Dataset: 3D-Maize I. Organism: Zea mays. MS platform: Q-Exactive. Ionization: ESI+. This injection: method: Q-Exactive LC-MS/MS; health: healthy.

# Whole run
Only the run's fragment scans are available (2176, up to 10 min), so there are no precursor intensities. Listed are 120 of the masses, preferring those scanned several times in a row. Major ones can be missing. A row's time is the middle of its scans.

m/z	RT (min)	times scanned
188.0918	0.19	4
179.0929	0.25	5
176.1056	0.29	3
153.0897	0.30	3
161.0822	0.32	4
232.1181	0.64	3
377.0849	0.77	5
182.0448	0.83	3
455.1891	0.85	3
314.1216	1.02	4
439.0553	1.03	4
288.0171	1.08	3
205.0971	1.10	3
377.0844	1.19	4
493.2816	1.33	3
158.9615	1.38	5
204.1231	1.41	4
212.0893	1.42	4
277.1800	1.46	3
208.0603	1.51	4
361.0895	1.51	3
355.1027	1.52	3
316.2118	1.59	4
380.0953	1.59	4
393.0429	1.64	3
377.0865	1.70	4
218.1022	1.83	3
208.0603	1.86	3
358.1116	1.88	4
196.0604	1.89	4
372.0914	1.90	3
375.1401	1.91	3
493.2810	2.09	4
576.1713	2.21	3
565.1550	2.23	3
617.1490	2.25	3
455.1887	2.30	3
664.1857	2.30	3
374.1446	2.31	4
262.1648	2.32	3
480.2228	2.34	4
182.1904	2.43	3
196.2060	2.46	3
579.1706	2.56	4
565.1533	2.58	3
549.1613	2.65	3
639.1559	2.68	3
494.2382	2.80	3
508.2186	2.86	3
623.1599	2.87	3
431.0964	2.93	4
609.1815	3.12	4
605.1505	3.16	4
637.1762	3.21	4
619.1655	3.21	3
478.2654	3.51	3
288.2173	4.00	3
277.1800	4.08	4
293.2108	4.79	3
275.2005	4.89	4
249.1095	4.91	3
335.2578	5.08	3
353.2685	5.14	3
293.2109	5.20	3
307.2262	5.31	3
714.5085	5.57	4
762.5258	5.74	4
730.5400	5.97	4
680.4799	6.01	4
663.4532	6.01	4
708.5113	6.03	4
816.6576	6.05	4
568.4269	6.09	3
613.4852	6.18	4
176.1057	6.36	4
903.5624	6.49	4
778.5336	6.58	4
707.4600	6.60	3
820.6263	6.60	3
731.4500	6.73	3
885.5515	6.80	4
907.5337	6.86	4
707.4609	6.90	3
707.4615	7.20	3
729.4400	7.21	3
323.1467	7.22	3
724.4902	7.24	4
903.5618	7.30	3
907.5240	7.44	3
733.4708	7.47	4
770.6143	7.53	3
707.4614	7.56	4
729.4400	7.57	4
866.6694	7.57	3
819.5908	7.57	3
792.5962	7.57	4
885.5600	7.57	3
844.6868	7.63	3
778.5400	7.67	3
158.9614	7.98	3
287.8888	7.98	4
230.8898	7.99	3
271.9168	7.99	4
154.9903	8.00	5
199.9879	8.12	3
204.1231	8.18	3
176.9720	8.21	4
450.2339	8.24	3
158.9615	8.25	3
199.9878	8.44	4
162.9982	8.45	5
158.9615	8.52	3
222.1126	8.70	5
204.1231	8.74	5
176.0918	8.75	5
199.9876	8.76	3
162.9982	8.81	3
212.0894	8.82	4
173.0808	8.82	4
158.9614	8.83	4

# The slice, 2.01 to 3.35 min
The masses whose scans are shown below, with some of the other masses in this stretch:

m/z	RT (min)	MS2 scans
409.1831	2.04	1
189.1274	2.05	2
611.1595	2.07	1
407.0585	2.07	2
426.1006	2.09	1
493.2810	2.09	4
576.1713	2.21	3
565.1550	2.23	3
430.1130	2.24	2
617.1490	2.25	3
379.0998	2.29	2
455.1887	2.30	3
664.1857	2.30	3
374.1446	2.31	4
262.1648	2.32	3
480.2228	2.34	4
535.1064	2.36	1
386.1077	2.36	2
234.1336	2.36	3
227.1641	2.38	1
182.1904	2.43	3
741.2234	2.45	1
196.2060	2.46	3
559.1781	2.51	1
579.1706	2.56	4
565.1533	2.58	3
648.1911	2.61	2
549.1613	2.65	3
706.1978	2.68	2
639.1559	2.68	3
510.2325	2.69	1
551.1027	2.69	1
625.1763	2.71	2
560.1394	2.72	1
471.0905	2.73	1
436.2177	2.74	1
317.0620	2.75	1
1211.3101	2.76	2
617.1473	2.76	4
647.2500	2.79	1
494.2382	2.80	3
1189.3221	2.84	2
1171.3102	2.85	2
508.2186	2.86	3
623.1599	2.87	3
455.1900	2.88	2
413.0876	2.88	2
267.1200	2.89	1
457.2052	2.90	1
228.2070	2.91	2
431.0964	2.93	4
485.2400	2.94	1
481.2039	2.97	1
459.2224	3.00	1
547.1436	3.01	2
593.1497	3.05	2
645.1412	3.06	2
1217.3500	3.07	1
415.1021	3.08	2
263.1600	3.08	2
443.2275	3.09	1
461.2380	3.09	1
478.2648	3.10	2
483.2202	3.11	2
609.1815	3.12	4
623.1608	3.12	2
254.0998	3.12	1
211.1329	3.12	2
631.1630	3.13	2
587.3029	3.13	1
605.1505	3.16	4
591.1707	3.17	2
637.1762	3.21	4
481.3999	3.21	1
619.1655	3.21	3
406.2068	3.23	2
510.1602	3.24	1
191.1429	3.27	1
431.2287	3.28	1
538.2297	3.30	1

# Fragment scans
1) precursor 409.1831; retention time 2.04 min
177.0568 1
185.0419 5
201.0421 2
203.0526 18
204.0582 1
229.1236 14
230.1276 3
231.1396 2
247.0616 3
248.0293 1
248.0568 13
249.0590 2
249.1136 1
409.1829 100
Likely formula C19H30O8 ([M+Na]+, ion C19H30NaO8+).

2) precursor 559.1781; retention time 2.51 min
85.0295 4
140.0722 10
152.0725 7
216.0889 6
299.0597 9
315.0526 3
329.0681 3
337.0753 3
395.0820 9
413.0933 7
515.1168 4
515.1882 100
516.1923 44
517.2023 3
Likely formula C26H32O12 ([M+Na]+, ion C26H32NaO12+). Confidence 0.73.
Peak assignments:
  299.0597 = C7H16NaO11+
  515.1882 = C25H32NaO10+ (CO2 lost)

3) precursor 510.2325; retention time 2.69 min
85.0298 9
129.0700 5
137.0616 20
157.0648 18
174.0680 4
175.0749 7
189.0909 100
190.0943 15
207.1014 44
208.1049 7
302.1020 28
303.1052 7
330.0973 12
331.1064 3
Best ion formula, uncertain: C25H36NO10+. Another ion of the same compound would help confirm this. Confidence 0.67.
Peak assignments:
  129.0700 = C10H9+
  157.0648 = C11H9O+
  175.0749 = C11H11O2+
  189.0909 = C12H13O2+
  207.1014 = C12H15O3+
  302.1020 = C16H16NO5+

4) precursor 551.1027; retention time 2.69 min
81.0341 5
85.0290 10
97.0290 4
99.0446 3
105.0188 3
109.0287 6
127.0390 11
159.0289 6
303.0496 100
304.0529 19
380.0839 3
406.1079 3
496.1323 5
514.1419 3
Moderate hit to Quercetin 3-O-malonylglucoside, O=C(O)CC(=O)OCC1OC(Oc2c(-c3ccc(O)c(O)c3)oc3cc(O)cc(O)c3c2=O)C(O)C(O)C1O; C24H22O15 as [M+H]+. The formula is firmer than the structure.
Peak assignments:
  81.0341 = C5H5O+
  85.0290 = C4H5O2+
  97.0290 = C5H5O2+
  99.0446 = C5H7O2+
  105.0188 = C3H5O4+
  109.0287 = C6H5O2+
  127.0390 = C6H7O3+
  159.0289 = C6H7O5+
  303.0496 = C15H11O7+

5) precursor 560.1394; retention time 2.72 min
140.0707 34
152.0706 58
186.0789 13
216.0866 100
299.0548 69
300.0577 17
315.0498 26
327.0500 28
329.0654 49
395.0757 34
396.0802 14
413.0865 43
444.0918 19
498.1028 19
Best ion formula, uncertain: C26H26NO13+. Confidence 0.56.
Peak assignments:
  140.0707 = C7H10NO2+
  152.0706 = C8H10NO2+
  216.0866 = C9H14NO5+
  299.0548 = C16H11O6+
  315.0498 = C16H11O7+
  327.0500 = C17H11O7+
  329.0654 = C17H13O7+
  395.0757 = C21H15O8+
  413.0865 = C21H17O9+
  498.1028 = C24H20NO11+ (C2H6O2 lost)

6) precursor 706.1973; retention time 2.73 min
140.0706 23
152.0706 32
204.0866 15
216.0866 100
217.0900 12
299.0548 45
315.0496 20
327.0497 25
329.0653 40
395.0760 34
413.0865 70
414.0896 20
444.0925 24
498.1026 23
Best ion formula, uncertain: C32H36NO17+. Confidence 0.56.
Peak assignments:
  140.0706 = C7H10NO2+
  152.0706 = C8H10NO2+
  204.0866 = C8H14NO5+
  216.0866 = C9H14NO5+
  299.0548 = C16H11O6+
  315.0496 = C16H11O7+
  327.0497 = C17H11O7+
  329.0653 = C17H13O7+
  395.0760 = C21H15O8+
  413.0865 = C21H17O9+
  444.0925 = C21H18NO10+
  498.1026 = C24H20NO11+

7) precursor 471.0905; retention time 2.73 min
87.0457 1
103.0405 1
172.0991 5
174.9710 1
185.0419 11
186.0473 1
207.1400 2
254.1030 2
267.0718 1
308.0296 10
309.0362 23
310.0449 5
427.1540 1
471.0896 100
The ion is C21H20NaO11+. A better scan would help confirm this.

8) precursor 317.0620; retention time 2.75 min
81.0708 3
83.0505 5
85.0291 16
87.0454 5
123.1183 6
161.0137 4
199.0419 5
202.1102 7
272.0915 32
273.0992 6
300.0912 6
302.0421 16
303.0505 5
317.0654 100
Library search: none. Formula: undetermined. Fragments with one fitting formula: 85.0291 C4H5O2+, 81.0708 C6H9+.

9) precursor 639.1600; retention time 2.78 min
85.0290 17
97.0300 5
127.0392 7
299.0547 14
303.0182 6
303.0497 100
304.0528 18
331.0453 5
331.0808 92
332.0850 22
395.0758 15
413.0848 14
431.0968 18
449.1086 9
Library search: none. Formula: undetermined. Fragments with one fitting formula: 127.0392 C6H7O3+, 85.0290 C4H5O2+.

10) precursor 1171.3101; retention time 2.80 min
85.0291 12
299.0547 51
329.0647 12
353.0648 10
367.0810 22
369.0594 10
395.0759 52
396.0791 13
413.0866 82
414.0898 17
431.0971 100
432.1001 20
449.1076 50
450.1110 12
Best ion formula, uncertain: C54H59O29+. Another ion of the same compound would help confirm this. Confidence 0.90.
Peak assignments:
  85.0291 = C4H5O2+
  299.0547 = C16H11O6+
  353.0648 = C19H13O7+
  367.0810 = C20H15O7+
  395.0759 = C21H15O8+
  413.0866 = C21H17O9+
  431.0971 = C21H19O10+
  449.1076 = C21H21O11+

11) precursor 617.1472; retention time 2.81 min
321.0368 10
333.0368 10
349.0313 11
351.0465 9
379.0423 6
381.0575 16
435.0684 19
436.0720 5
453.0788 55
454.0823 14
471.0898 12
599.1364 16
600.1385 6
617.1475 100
[M+Na]+ of C27H30O15; probably 2''-O-rhamnosylisoorietin, CC1OC(OC2C(c3c(O)cc4oc(-c5ccc(O)c(O)c5)cc(=O)c4c3O)OC(CO)C(O)C2O)C(O)C(O)C1O or a near isomer. Confidence 0.85.
Ranked candidates for C27H30O15 [M+Na]+:
  0.33 2''-O-rhamnosylisoorietin, CC1OC(OC2C(c3c(O)cc4oc(-c5ccc(O)c(O)c5)cc(=O)c4c3O)OC(CO)C(O)C2O)C(O)C(O)C1O
  0.04 Orientin 2''-O-rhamnoside, CC1OC(OC2C(c3c(O)cc(O)c4c(=O)cc(-c5ccc(O)c(O)c5)oc34)OC(CO)C(O)C2O)C(O)C(O)C1O
  0.63 other
Peak assignments:
  321.0368 = C16H10NaO6+
  333.0368 = C17H10NaO6+
  349.0313 = C17H10NaO7+
  379.0423 = C18H12NaO8+
  381.0575 = C18H14NaO8+
  435.0684 = C21H16NaO9+
  453.0788 = C21H18NaO10+
  471.0898 = C21H20NaO11+
  599.1364 = C27H28NaO14+ (H2O lost)
  617.1475 = C27H30NaO15+ (precursor)

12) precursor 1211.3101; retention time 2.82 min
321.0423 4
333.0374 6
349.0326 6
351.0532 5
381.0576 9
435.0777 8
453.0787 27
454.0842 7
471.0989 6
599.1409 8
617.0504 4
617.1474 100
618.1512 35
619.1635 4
Comes out with scan 11, and together they fit one molecule, C27H30O15, as [M+Na]+ there and [2M+Na]+ here. So this ion is probably C54H60NaO30+.

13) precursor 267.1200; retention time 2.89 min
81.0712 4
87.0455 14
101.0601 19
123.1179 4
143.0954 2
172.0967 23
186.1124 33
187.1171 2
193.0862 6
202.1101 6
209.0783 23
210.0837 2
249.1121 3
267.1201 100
Best ion formula, uncertain: C12H20NaO5+. A better scan would help confirm this.

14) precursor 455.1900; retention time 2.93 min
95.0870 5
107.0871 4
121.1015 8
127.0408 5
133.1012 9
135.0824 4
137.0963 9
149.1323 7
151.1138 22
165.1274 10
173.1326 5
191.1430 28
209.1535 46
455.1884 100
Best ion formula, uncertain: C20H32NaO10+. Another ion of the same compound would help confirm this. Confidence 0.59.
Peak assignments:
  121.1015 = C9H13+
  133.1012 = C10H13+
  137.0963 = C9H13O+
  149.1323 = C11H17+
  165.1274 = C11H17O+
  173.1326 = C13H17+
  191.1430 = C13H19O+
  209.1535 = C13H21O2+
  455.1884 = C20H32NaO10+ (precursor)

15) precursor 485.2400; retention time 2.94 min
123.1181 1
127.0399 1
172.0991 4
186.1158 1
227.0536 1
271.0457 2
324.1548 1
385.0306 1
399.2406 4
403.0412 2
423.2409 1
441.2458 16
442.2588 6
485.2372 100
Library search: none. Formula: undetermined. Neutral losses: C3H2O3 to 399.2406. Fragments with one fitting formula: 127.0399 C6H7O3+.

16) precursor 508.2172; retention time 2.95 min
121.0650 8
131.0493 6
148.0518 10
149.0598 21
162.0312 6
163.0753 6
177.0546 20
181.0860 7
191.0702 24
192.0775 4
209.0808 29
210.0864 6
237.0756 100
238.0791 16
Likely formula C25H30O10 ([M+NH4]+, ion C25H34NO10+). Confidence 0.81.
Peak assignments:
  121.0650 = C8H9O+
  131.0493 = C9H7O+
  149.0598 = C9H9O2+
  163.0753 = C10H11O2+
  177.0546 = C10H9O3+
  181.0860 = C10H13O3+
  191.0702 = C11H11O3+
  209.0808 = C11H13O4+
  237.0756 = C12H13O5+

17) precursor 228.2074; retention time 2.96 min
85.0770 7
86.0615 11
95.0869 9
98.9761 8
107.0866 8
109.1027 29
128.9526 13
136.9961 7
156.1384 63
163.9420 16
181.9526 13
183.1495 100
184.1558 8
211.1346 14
Best ion formula, uncertain: C12H26N3O+. A better scan would help confirm this. Confidence 0.84.
Peak assignments:
  85.0770 = C4H9N2+
  107.0866 = C8H11+
  156.1384 = C9H18NO+ (C3H8N2 lost)
  183.1495 = C10H19N2O+ (C2H7N lost)

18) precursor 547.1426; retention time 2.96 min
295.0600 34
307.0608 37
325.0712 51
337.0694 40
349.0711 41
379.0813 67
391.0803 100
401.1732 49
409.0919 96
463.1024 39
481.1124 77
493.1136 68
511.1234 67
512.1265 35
The ion is C26H27O13+. Confidence 1.00. Class: Flavonoids.
Peak assignments:
  295.0600 = C17H11O5+
  307.0608 = C18H11O5+
  325.0712 = C18H13O6+
  349.0711 = C20H13O6+
  379.0813 = C21H15O7+
  409.0919 = C22H17O8+
  463.1024 = C25H19O9+
  481.1124 = C25H21O10+
  493.1136 = C26H21O10+ (3 H2O lost)
  511.1234 = C26H23O11+ (2 H2O lost)

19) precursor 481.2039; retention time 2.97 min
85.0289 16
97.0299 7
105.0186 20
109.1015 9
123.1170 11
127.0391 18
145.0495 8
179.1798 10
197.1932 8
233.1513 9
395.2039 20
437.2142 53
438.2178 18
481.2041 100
Likely formula C22H34O10 ([M+Na]+, ion C22H34NaO10+). Confidence 0.77.
Peak assignments:
  85.0289 = C4H5O2+
  105.0186 = C3H5O4+
  109.1015 = C8H13+
  123.1170 = C9H15+
  127.0391 = C6H7O3+
  145.0495 = C6H9O4+
  179.1798 = C13H23+
  233.1513 = C13H22NaO2+
  395.2039 = C19H32NaO7+ (C3H2O3 lost)
  437.2142 = C21H34NaO8+ (CO2 lost)
  481.2041 = C22H34NaO10+ (precursor)

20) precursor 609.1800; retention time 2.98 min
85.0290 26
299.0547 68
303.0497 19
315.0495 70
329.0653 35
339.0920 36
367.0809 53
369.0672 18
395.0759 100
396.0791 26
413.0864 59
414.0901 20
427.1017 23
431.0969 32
The ion is C28H33O15+. Confidence 0.99.
Peak assignments:
  85.0290 = C4H5O2+
  299.0547 = C16H11O6+
  303.0497 = C15H11O7+
  315.0495 = C16H11O7+
  329.0653 = C17H13O7+
  339.0920 = C12H19O11+
  367.0809 = C20H15O7+
  369.0672 = C12H17O13+
  413.0864 = C21H17O9+
  427.1017 = C22H19O9+
  431.0969 = C21H19O10+

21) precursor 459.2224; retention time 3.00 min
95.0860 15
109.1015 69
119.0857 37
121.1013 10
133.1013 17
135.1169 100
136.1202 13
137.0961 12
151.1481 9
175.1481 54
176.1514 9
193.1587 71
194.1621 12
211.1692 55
Comes out with scan 19, and the two masses fit one molecule, C22H34O10, as [M+Na]+ there and [M+H]+ here. Tentatively CC1=CC(=O)CC(C)(C)C1CCC(C)OC1OC(COC(=O)CC(=O)O)C(O)C(O)C1O or a related isomer (C22H34O10, [M+H]+). Confidence 0.69. Class: Fatty Acyls.
Peak assignments:
  95.0860 = C7H11+
  109.1015 = C8H13+
  119.0857 = C9H11+
  121.1013 = C9H13+
  133.1013 = C10H13+
  135.1169 = C10H15+
  137.0961 = C9H13O+
  151.1481 = C11H19+
  175.1481 = C13H19+
  193.1587 = C13H21O+
  211.1692 = C13H23O2+

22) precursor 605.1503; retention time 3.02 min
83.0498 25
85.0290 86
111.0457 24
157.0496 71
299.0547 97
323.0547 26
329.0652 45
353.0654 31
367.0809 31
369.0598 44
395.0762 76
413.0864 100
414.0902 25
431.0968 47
Likely formula C28H28O15 ([M+H]+, ion C28H29O15+). Confidence 0.79. Class: Flavonoids.
Peak assignments:
  83.0498 = C5H7O+
  85.0290 = C4H5O2+
  157.0496 = C7H9O4+
  299.0547 = C16H11O6+
  323.0547 = C18H11O6+
  329.0652 = C17H13O7+
  353.0654 = C19H13O7+
  367.0809 = C20H15O7+
  369.0598 = C19H13O8+
  395.0762 = C21H15O8+
  413.0864 = C21H17O9+
  431.0968 = C21H19O10+

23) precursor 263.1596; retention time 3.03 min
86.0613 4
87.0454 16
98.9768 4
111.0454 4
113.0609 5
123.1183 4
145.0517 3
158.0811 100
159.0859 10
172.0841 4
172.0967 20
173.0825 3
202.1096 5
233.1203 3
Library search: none. Ranked ion formulas (unconfirmed): C11H23N2O5+, score 0.15. Neutral losses: C3H9NO2 to 172.0967.

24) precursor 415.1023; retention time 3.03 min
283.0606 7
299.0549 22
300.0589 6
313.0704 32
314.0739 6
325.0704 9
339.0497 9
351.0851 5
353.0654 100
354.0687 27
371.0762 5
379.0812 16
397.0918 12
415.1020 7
Likely formula C21H18O9 ([M+H]+, ion C21H19O9+). Confidence 0.86. Class: Flavonoids.
Ranked candidates for C21H18O9 [M+H]+:
  0.10 CC1OC(c2c(O)cc(O)c3c(=O)cc(-c4ccc(O)c(O)c4)oc23)CC(=O)C1O
  0.90 other
Peak assignments:
  283.0606 = C16H11O5+
  299.0549 = C16H11O6+
  313.0704 = C17H13O6+
  325.0704 = C18H13O6+ (C3H6O3 lost)
  339.0497 = C18H11O7+ (C3H8O2 lost)
  353.0654 = C19H13O7+ (C2H6O2 lost)
  371.0762 = C19H15O8+ (C2H4O lost)
  379.0812 = C21H15O7+ (2 H2O lost)
  397.0918 = C21H17O8+ (H2O lost)
  415.1020 = C21H19O9+ (precursor)

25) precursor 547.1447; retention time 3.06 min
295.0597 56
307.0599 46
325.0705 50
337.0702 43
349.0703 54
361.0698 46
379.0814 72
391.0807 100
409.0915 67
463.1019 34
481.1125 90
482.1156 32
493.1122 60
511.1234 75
The ion is C26H27O13+. Confidence 1.00.
Peak assignments:
  295.0597 = C17H11O5+
  307.0599 = C18H11O5+
  325.0705 = C18H13O6+
  337.0702 = C19H13O6+
  349.0703 = C20H13O6+
  379.0814 = C21H15O7+
  409.0915 = C22H17O8+
  463.1019 = C25H19O9+
  481.1125 = C25H21O10+
  493.1122 = C26H21O10+ (3 H2O lost)
  511.1234 = C26H23O11+ (2 H2O lost)

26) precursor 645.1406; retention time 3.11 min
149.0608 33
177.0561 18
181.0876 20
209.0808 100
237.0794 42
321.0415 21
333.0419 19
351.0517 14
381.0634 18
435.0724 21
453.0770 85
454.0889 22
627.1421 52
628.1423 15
Best ion formula, uncertain: C28H30NaO16+. A better scan would help confirm this.

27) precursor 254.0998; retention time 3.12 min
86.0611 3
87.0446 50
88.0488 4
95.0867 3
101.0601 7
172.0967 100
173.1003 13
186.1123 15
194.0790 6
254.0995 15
[M+Na]+ of C10H17NO5; best candidate, uncertain: 2-[acetyl(2-acetyloxyethyl)amino]ethyl acetate, CC(=O)OCCN(CCOC(C)=O)C(C)=O. Confidence 0.65.
Ranked candidates for C10H17NO5 [M+Na]+:
  0.65 2-[acetyl(2-acetyloxyethyl)amino]ethyl acetate, CC(=O)OCCN(CCOC(C)=O)C(C)=O
  0.35 other
Peak assignments:
  87.0446 = C4H7O2+
  101.0601 = C5H9O2+
  172.0967 = C8H14NO3+ (C2H3NaO2 lost)
  186.1123 = C9H16NO3+ (CHNaO2 lost)
  194.0790 = C8H13NNaO3+ (C2H4O2 lost)
  254.0995 = C10H17NNaO5+ (precursor)

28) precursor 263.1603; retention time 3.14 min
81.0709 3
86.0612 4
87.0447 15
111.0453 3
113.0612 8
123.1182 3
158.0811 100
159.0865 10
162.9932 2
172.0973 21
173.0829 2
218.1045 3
Best ion formula, uncertain: C11H23N2O5+. Confidence 0.80.
Ranked candidates:
  0.06 NCCOCCOCCNC(=O)CCCC(=O)O as [M+H]+
  0.06 2-(butanoylamino)-5-ethoxy-5-oxopentanoic acid, CCCC(=O)NC(CCC(=O)OCC)C(=O)O as [M+NH4]+
  0.88 other
Peak assignments:
  87.0447 = C4H7O2+
  158.0811 = C7H12NO3+
  172.0973 = C8H14NO3+ (C3H9NO2 lost)

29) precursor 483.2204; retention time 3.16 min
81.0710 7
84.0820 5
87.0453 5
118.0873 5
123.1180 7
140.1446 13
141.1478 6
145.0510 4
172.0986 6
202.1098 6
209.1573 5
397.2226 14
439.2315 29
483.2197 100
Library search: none. Formula: undetermined. Neutral losses: CO2 to 439.2315, C3H2O3 to 397.2226. Fragments with one fitting formula: 118.0873 C5H12NO2+.

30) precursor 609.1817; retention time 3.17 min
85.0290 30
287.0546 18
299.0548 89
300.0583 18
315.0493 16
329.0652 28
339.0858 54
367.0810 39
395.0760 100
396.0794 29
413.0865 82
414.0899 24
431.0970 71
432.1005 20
Likely formula C28H32O15 ([M+H]+, ion C28H33O15+). Confidence 0.99.
Peak assignments:
  85.0290 = C4H5O2+
  287.0546 = C15H11O6+
  299.0548 = C16H11O6+
  315.0493 = C16H11O7+
  329.0652 = C17H13O7+
  339.0858 = C19H15O6+
  367.0810 = C20H15O7+
  413.0865 = C21H17O9+
  431.0970 = C21H19O10+

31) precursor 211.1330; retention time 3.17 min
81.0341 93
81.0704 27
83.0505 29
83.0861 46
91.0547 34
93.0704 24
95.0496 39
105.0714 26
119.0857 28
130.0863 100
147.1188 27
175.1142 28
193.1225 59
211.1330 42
Likely formula C12H18O3 ([M+H]+, ion C12H19O3+).

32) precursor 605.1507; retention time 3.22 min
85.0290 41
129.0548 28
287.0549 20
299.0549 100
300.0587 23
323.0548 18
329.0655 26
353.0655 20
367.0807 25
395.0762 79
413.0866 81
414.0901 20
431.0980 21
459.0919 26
Likely formula C28H28O15 ([M+H]+, ion C28H29O15+). Confidence 0.78. Class: Flavonoids.
Peak assignments:
  85.0290 = C4H5O2+
  129.0548 = C6H9O3+
  287.0549 = C15H11O6+
  299.0549 = C16H11O6+
  323.0548 = C18H11O6+
  329.0655 = C17H13O7+
  353.0655 = C19H13O7+
  367.0807 = C20H15O7+
  395.0762 = C21H15O8+
  413.0866 = C21H17O9+
  431.0980 = C21H19O10+
  459.0919 = C22H19O11+

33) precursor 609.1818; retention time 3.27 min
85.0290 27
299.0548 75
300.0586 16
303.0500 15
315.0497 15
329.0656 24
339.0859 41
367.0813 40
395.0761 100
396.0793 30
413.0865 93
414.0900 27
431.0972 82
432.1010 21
Likely formula C28H32O15 ([M+H]+, ion C28H33O15+). Confidence 0.99.
Peak assignments:
  85.0290 = C4H5O2+
  299.0548 = C16H11O6+
  303.0500 = C15H11O7+
  315.0497 = C16H11O7+
  329.0656 = C17H13O7+
  339.0859 = C19H15O6+
  367.0813 = C20H15O7+
  413.0865 = C21H17O9+
  431.0972 = C21H19O10+

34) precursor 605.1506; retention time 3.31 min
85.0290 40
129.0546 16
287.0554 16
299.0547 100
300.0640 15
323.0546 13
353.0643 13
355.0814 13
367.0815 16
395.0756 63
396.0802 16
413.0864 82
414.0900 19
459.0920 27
Likely formula C28H28O15 ([M+H]+, ion C28H29O15+). Confidence 0.81.
Peak assignments:
  85.0290 = C4H5O2+
  129.0546 = C6H9O3+
  287.0554 = C15H11O6+
  299.0547 = C16H11O6+
  300.0640 = C16H12O6+•
  323.0546 = C18H11O6+
  355.0814 = C19H15O7+
  367.0815 = C20H15O7+
  395.0756 = C21H15O8+
  413.0864 = C21H17O9+
  459.0920 = C22H19O11+

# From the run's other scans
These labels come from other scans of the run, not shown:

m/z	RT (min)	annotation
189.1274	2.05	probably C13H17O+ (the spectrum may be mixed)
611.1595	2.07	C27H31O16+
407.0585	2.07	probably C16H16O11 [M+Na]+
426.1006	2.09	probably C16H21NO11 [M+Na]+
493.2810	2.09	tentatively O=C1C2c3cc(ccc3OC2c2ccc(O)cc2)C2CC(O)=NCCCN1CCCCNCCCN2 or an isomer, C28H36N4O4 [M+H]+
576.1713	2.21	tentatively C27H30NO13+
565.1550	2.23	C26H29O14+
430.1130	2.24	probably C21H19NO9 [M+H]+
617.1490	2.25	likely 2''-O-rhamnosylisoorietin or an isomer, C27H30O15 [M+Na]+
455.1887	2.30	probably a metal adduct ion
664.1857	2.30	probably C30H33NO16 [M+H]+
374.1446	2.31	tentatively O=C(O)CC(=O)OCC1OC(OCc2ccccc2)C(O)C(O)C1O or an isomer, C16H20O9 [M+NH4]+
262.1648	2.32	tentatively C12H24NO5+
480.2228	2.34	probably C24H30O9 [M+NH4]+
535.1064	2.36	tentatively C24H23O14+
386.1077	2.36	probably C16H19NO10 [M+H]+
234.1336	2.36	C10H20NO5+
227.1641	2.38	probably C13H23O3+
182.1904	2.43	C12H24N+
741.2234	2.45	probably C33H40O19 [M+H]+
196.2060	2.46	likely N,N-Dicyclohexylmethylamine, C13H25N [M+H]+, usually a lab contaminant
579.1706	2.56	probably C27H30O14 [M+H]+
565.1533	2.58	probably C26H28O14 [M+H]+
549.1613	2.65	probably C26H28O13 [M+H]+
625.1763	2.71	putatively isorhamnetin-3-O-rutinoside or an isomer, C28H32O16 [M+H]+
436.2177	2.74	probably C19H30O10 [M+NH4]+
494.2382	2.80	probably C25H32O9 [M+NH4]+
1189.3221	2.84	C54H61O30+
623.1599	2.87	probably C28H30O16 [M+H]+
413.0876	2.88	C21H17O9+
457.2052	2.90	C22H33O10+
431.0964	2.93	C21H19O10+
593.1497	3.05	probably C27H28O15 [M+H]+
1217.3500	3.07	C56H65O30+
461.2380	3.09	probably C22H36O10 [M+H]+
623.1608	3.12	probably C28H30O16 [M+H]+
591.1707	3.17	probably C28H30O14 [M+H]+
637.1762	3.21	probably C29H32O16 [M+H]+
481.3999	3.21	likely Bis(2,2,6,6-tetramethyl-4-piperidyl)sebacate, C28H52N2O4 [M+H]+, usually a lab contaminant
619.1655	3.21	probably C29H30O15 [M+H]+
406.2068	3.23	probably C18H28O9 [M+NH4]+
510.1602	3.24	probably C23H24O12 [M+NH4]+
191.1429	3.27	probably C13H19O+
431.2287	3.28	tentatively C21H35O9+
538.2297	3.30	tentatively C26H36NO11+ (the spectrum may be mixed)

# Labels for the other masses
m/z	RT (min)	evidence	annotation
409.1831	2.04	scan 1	probably C19H30O8 [M+Na]+
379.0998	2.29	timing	probably [M+Na]+ of the molecule that gives 374.1446 (tentatively O=C(O)CC(=O)OCC1OC(OCc2ccccc2)C(O)C(O)C1O or an isomer)
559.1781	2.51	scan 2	probably C26H32O12 [M+Na]+
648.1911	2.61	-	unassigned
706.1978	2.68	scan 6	tentatively C32H36NO17+
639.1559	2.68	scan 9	unassigned
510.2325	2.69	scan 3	tentatively C25H36NO10+
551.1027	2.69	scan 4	tentatively Quercetin 3-O-malonylglucoside or an isomer, C24H22O15 [M+H]+
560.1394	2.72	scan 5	tentatively C26H26NO13+
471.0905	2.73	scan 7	probably C21H20NaO11+
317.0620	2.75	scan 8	unassigned
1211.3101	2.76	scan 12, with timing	probably [2M+Na]+ of the molecule that gives 617.1473 (likely 2''-O-rhamnosylisoorietin or an isomer)
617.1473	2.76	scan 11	likely 2''-O-rhamnosylisoorietin or an isomer, C27H30O15 [M+Na]+
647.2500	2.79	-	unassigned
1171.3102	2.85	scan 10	tentatively C54H59O29+
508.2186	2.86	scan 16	probably C25H30O10 [M+NH4]+
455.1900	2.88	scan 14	tentatively C20H32NaO10+
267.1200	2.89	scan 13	tentatively C12H20NaO5+
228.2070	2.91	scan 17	tentatively C12H26N3O+
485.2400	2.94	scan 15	unassigned
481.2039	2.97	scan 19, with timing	probably [M+Na]+ of the molecule that gives 459.2224 (C22H34O10)
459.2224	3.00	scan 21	tentatively CC1=CC(=O)CC(C)(C)C1CCC(C)OC1OC(COC(=O)CC(=O)O)C(O)C(O)C1O or an isomer, C22H34O10 [M+H]+
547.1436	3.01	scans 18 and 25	C26H27O13+
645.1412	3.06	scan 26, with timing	probably [M+Na]+ of the molecule that gives 623.1608 (C28H30O16)
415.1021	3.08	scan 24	probably C21H18O9 [M+H]+
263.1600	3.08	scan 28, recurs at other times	tentatively C11H23N2O5+ (perhaps background, or a peak's tail)
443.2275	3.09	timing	probably [M+H-H2O]+ of the molecule that gives 461.2380 (C22H36O10)
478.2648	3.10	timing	probably [M+NH4]+ of the molecule that gives 461.2380 (C22H36O10)
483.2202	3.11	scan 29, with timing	probably [M+Na]+ of the molecule that gives 461.2380 (C22H36O10)
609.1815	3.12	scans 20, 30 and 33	probably C28H32O15 [M+H]+
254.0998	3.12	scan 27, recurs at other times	tentatively 2-[acetyl(2-acetyloxyethyl)amino]ethyl acetate, C10H17NO5 [M+Na]+, usually a lab contaminant (perhaps background, or a peak's tail)
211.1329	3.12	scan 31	probably C12H18O3 [M+H]+
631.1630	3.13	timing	probably [M+Na]+ of the molecule that gives 609.1815 (C28H32O15)
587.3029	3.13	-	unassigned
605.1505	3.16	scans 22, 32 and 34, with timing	probably [M+H-H2O]+ of the molecule that gives 623.1608 (C28H30O16)

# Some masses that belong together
- At 2.31 min, 2 masses probably come from one molecule, tentatively O=C(O)CC(=O)OCC1OC(OCc2ccccc2)C(O)C(O)C1O or an isomer (C16H20O9): 374.1446 [M+NH4]+ and 379.0998 [M+Na]+.
- At 2.76 min, 2 masses probably come from one molecule, likely 2''-O-rhamnosylisoorietin or an isomer (C27H30O15): 617.1473 [M+Na]+ and 1211.3101 [2M+Na]+.
- At 3.00 min, 2 masses probably come from one molecule, tentatively CC1=CC(=O)CC(C)(C)C1CCC(C)OC1OC(COC(=O)CC(=O)O)C(O)C(O)C1O or an isomer (C22H34O10): 459.2224 [M+H]+ and 481.2039 [M+Na]+.
- At 3.09 min, 4 masses probably come from one molecule, C22H36O10: 461.2380 [M+H]+, 483.2202 [M+Na]+, 478.2648 [M+NH4]+ and 443.2275 [M+H-H2O]+.
- At 3.12 min, 2 masses probably come from one molecule, C28H32O15: 609.1815 [M+H]+ and 631.1630 [M+Na]+.
- At 3.12 min, 3 masses probably come from one molecule, C28H30O16: 623.1608 [M+H]+, 645.1412 [M+Na]+ and 605.1505 [M+H-H2O]+.